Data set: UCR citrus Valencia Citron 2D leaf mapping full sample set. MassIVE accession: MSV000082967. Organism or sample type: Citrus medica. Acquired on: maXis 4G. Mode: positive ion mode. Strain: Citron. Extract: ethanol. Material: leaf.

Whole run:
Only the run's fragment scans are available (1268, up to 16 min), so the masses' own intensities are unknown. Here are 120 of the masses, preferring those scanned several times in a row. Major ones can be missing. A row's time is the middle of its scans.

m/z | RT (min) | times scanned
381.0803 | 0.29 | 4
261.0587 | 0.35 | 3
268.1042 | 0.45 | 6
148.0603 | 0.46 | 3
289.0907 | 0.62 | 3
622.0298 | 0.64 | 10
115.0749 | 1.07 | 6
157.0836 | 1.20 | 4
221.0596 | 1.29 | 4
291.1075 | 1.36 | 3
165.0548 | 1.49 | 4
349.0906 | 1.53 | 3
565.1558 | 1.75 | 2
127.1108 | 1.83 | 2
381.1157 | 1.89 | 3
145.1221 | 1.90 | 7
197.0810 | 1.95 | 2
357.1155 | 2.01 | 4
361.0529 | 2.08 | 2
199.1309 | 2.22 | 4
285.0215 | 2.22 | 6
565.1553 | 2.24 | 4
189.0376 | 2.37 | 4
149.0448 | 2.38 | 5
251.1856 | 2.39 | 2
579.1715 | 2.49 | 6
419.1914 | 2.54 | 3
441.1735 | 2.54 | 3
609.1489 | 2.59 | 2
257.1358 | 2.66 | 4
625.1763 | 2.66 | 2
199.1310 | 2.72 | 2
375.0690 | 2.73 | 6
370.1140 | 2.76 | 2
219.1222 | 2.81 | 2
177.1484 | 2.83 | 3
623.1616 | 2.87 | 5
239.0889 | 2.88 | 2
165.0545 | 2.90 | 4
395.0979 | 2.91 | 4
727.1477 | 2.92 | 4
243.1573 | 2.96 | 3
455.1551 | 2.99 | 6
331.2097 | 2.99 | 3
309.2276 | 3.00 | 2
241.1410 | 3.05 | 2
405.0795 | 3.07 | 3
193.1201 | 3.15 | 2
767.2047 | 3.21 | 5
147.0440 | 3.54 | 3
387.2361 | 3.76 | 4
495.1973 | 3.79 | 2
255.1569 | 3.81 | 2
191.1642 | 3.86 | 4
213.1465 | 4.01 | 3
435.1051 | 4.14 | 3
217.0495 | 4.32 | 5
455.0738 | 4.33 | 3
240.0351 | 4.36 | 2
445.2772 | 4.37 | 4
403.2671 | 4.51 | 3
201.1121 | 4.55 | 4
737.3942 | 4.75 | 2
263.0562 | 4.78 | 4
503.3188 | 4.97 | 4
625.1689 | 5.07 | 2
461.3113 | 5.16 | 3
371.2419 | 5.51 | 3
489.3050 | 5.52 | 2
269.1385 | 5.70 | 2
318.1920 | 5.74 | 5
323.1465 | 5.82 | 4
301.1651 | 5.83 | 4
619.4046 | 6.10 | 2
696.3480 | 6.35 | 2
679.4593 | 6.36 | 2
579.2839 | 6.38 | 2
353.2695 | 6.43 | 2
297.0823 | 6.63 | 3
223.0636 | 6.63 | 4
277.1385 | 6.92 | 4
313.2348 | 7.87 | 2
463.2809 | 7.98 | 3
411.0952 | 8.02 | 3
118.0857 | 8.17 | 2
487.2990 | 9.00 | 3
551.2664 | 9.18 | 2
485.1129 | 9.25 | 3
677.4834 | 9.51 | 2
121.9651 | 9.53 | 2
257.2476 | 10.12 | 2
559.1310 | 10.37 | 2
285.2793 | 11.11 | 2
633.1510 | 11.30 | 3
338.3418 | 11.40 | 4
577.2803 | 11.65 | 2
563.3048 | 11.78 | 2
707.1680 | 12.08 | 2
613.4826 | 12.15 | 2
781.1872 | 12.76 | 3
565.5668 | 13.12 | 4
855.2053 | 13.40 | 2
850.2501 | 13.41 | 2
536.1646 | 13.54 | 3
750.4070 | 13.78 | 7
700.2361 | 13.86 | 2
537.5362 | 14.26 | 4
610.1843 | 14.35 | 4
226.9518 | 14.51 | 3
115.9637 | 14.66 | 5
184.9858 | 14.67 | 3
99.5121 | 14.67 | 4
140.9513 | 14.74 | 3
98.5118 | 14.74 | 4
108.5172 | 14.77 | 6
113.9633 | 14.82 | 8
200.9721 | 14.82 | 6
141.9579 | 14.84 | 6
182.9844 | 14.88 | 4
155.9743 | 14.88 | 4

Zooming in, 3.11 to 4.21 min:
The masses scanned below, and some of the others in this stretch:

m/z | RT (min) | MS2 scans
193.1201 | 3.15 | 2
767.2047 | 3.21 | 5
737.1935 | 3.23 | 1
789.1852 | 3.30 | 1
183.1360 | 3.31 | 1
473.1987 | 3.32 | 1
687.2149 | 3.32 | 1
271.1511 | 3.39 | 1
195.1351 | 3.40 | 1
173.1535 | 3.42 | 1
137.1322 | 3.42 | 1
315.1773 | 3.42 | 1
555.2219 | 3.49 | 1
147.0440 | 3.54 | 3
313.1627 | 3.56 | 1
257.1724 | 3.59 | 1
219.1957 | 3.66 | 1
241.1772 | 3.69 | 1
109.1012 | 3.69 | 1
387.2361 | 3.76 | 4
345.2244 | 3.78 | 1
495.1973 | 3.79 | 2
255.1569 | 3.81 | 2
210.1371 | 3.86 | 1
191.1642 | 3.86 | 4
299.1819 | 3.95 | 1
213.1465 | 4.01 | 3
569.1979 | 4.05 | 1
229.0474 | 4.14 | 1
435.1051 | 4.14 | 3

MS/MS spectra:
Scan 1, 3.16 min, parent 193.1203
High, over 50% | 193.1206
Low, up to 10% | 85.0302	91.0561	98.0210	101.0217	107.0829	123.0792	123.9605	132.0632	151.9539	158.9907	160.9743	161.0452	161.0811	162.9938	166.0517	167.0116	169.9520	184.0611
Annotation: Ion formula C10H18NaO2+; adduct and structure open. Another ion of the same compound would help confirm this.

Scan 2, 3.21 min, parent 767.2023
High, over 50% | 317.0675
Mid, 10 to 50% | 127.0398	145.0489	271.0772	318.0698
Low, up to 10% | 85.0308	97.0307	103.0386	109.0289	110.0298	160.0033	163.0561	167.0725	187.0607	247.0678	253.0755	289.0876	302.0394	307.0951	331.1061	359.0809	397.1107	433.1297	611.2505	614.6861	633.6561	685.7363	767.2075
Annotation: Ion formula probably C34H39O20+. This scan alone may not settle the call.

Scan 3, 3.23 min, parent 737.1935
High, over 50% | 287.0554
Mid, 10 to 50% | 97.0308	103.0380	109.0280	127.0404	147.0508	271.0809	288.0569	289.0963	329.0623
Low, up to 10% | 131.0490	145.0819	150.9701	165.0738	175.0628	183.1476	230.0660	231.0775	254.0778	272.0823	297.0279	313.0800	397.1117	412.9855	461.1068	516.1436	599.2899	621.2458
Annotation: Ion formula probably C33H37O19+.
Peak assignments:
  m/z 103.0380 C4H7O3+
  m/z 109.0280 C6H5O2+
  m/z 131.0490 C9H7O+
  m/z 271.0809 C12H15O7+
  m/z 287.0554 C15H11O6+
  m/z 329.0623 C17H13O7+
  m/z 397.1117 C18H21O10+
  m/z 412.9855 C11H9O17+
  m/z 461.1068 C22H21O11+

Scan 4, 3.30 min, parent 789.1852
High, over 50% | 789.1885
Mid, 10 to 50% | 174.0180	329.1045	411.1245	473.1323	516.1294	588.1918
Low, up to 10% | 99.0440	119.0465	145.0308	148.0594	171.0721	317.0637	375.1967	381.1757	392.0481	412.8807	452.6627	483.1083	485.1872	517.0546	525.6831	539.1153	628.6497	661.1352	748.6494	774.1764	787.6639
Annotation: C34H38NaO20+; most likely C34H38O20 as [M+Na]+. No structure assigned. Another ion of the same compound would help confirm this.
Peak assignments:
  m/z 99.0440 C5H7O2+
  m/z 119.0465 C6H8NaO+
  m/z 329.1045 C11H21O11+
  m/z 381.1757 C16H29O10+
  m/z 517.0546 C21H18NaO14+
  m/z 789.1885 C34H38NaO20+ (precursor)

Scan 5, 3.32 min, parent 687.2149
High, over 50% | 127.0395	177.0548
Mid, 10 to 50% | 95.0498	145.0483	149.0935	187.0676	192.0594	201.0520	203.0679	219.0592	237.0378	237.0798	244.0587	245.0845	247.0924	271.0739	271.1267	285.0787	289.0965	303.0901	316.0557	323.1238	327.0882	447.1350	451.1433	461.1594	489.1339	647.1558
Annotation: Ion formula probably C30H39O18+.
Peak assignments:
  m/z 95.0498 C6H7O+
  m/z 127.0395 C6H7O3+
  m/z 145.0483 C6H9O4+
  m/z 177.0548 C10H9O3+
  m/z 237.0378 C11H9O6+
  m/z 245.0845 C7H17O9+
  m/z 271.0739 C19H11O2+
  m/z 285.0787 C9H17O10+
  m/z 303.0901 C9H19O11+
  m/z 447.1350 C15H27O15+
  m/z 451.1433 C18H27O13+
  m/z 461.1594 C27H25O7+
  m/z 489.1339 C24H25O11+ (loss of C6H14O7)

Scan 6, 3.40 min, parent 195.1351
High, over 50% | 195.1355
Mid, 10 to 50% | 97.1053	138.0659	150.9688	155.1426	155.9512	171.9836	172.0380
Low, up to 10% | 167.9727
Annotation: Ion formula C10H20NaO2+; adduct and structure open. Another ion of the same compound would help confirm this.

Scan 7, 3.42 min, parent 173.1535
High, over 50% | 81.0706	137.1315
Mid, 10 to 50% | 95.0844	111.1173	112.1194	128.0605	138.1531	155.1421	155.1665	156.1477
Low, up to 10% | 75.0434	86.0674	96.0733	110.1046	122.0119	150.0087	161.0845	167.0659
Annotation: C10H21O2+; most likely C10H20O2 as [M+H]+. No structure assigned.
Peak assignments:
  m/z 75.0434 C3H7O2+ (loss of C7H14)
  m/z 81.0706 C6H9+
  m/z 95.0844 C7H11+
  m/z 111.1173 C8H15+ (loss of C2H6O2)
  m/z 137.1315 C10H17+ (loss of 2 H2O)
  m/z 155.1421 C10H19O+ (loss of H2O)
Possible structures for C10H20O2 [M+H]+ (probability):
  Hydroxycitronellal, CC(CC=O)CCCC(C)(C)O: 0.21
  2-(2,6,6-trimethyloxan-2-yl)ethanol, CC1(C)CCCC(C)(CCO)O1: 0.14
  P-Menthane-3,8-diol, CC1CCC(C(C)(C)O)C(O)C1: 0.06
  something else: 0.59

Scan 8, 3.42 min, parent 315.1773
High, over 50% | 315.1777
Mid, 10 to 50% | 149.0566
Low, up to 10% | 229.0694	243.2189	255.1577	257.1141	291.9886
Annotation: Ion formula probably C14H28NaO6+.
Peak assignments:
  m/z 229.0694 C8H14NaO6+ (loss of C6H14)
  m/z 315.1777 C14H28NaO6+ (precursor)

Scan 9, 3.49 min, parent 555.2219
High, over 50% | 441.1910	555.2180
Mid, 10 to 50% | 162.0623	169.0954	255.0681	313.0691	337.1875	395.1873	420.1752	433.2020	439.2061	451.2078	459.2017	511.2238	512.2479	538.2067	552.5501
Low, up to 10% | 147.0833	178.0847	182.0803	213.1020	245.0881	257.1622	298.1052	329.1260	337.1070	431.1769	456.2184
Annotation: Ion formula probably C28H36NaO10+. This scan alone may not settle the call.
Peak assignments:
  m/z 245.0881 C7H17O9+
  m/z 255.0681 C8H15O9+
  m/z 337.1875 C15H29O8+
  m/z 439.2061 C24H32NaO6+ (loss of C4H4O4)
  m/z 441.1910 C25H29O7+ (loss of C3H7NaO3)
  m/z 459.2017 C25H31O8+ (loss of C3H5NaO2)
  m/z 555.2180 C28H36NaO10+ (precursor)

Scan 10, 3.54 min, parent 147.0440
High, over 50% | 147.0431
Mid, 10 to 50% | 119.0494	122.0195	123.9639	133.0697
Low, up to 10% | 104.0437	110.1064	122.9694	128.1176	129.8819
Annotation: Ion formula C9H7O2+; adduct and structure open.

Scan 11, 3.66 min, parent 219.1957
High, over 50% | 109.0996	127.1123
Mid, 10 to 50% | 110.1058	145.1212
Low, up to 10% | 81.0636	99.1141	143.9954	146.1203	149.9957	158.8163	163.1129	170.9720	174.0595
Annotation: Ion formula probably C12H27O3+. This spectrum alone may not be enough to confirm it.
Peak assignments:
  m/z 109.0996 C8H13+
  m/z 145.1212 C8H17O2+ (loss of C4H10O)

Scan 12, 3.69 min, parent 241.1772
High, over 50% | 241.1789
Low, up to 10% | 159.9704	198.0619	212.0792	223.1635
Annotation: Ion formula C12H26NaO3+; adduct and structure open. Another ion of the same compound would help confirm this.

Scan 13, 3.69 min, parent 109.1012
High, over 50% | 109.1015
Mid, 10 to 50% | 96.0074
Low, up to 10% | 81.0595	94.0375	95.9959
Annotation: Ion formula probably C8H13+. Possibly formed in the source.

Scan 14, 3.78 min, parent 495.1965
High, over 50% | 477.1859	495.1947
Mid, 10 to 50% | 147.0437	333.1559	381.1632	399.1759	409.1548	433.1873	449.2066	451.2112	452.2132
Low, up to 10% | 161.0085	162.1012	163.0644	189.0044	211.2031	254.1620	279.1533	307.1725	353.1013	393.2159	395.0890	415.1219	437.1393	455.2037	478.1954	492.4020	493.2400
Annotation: Ion formula probably C26H32NaO8+. This scan alone may not settle the call.
Peak assignments:
  m/z 147.0437 C9H7O2+
  m/z 161.0085 C5H5O6+
  m/z 307.1725 C14H27O7+ (loss of C12H5NaO)
  m/z 333.1559 C15H25O8+ (loss of C11H7Na)
  m/z 381.1632 C21H26NaO5+ (loss of C5H6O3)
  m/z 433.1873 C23H29O8+ (loss of C3H3Na)
  m/z 451.2112 C25H32NaO6+ (loss of CO2)
  m/z 477.1859 C26H30NaO7+ (loss of H2O)
  m/z 495.1947 C26H32NaO8+ (precursor)

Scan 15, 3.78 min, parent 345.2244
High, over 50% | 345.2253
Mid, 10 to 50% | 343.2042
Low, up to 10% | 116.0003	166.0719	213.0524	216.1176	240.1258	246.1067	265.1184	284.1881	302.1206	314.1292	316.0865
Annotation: Ion formula C16H34NaO6+; adduct and structure open. Another ion of the same compound would help confirm this.

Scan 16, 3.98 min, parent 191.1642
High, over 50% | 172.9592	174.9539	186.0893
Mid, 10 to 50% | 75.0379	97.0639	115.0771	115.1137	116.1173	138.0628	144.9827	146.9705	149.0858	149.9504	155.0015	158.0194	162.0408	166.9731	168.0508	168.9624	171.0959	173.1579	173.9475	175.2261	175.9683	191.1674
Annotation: Ion formula C10H23O3+; adduct and structure open. This scan alone may not settle the call.

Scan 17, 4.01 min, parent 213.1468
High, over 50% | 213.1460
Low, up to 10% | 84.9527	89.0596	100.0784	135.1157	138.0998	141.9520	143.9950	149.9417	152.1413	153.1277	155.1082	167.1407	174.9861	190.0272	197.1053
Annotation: Ion formula probably C12H21O3+. This scan alone may not settle the call.

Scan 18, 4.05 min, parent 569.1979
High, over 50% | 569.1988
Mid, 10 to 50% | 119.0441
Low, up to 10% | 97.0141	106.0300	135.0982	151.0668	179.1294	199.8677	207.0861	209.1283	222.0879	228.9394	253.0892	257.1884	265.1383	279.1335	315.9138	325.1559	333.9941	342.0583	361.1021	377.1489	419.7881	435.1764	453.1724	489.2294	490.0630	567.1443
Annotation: Ion formula probably C28H34NaO11+. Another ion of the same compound would help confirm this.
Peak assignments:
  m/z 207.0861 C8H15O6+
  m/z 253.0892 C9H17O8+
  m/z 265.1383 C13H22NaO4+
  m/z 279.1335 C17H20NaO2+
  m/z 325.1559 C22H22NaO+
  m/z 361.1021 C20H18NaO5+
  m/z 569.1988 C28H34NaO11+ (precursor)

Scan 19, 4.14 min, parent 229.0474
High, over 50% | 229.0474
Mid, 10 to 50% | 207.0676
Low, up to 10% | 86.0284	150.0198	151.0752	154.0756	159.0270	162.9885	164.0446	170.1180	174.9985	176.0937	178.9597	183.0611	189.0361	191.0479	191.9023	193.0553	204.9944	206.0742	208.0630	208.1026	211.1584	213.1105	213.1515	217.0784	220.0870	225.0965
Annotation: Ion formula C11H10NaO4+; adduct and structure open. Another ion of the same compound would help confirm this.

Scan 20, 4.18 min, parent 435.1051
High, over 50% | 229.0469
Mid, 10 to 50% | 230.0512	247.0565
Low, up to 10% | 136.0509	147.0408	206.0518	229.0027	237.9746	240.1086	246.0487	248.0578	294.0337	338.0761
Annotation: Ion formula C22H20NaO8+; adduct and structure open.
Peak assignments:
  m/z 247.0565 C11H12NaO5+ (loss of C11H8O3)

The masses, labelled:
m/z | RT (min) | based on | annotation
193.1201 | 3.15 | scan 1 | probably C10H18NaO2+
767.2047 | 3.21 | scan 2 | tentatively C34H39O20+
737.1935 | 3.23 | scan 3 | tentatively C33H37O19+
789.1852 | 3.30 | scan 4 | probably C34H38O20 [M+Na]+
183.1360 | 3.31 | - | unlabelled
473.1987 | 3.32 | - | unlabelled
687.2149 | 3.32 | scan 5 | tentatively C30H39O18+
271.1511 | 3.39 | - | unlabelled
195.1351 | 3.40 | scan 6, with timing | probably [M+Na]+ of the molecule that gives 173.1535 (C10H20O2)
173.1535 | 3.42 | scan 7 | probably C10H20O2 [M+H]+
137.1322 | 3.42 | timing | probably [M+H-2H2O]+ of the molecule that gives 173.1535 (C10H20O2)
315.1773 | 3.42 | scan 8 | tentatively C14H28NaO6+
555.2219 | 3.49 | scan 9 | tentatively C28H36NaO10+
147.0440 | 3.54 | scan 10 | probably C9H7O2+
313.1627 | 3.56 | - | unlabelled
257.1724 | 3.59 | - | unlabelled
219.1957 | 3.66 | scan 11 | tentatively C12H27O3+
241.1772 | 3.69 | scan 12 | probably C12H26NaO3+
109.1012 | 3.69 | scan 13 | tentatively C8H13+
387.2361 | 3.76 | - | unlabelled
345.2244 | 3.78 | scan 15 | probably C16H34NaO6+
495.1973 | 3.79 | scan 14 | tentatively C26H32NaO8+
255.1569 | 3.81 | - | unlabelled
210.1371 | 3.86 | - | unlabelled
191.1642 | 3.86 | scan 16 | probably C10H23O3+
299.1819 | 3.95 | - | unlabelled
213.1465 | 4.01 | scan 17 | tentatively C12H21O3+
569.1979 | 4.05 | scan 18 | tentatively C28H34NaO11+
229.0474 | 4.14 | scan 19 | probably C11H10NaO4+
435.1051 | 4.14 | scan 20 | C22H20NaO8+

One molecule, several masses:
- At 3.42 min, 3 masses probably come from one molecule, C10H20O2: 173.1535 [M+H]+, 195.1351 [M+Na]+ and 137.1322 [M+H-2H2O]+.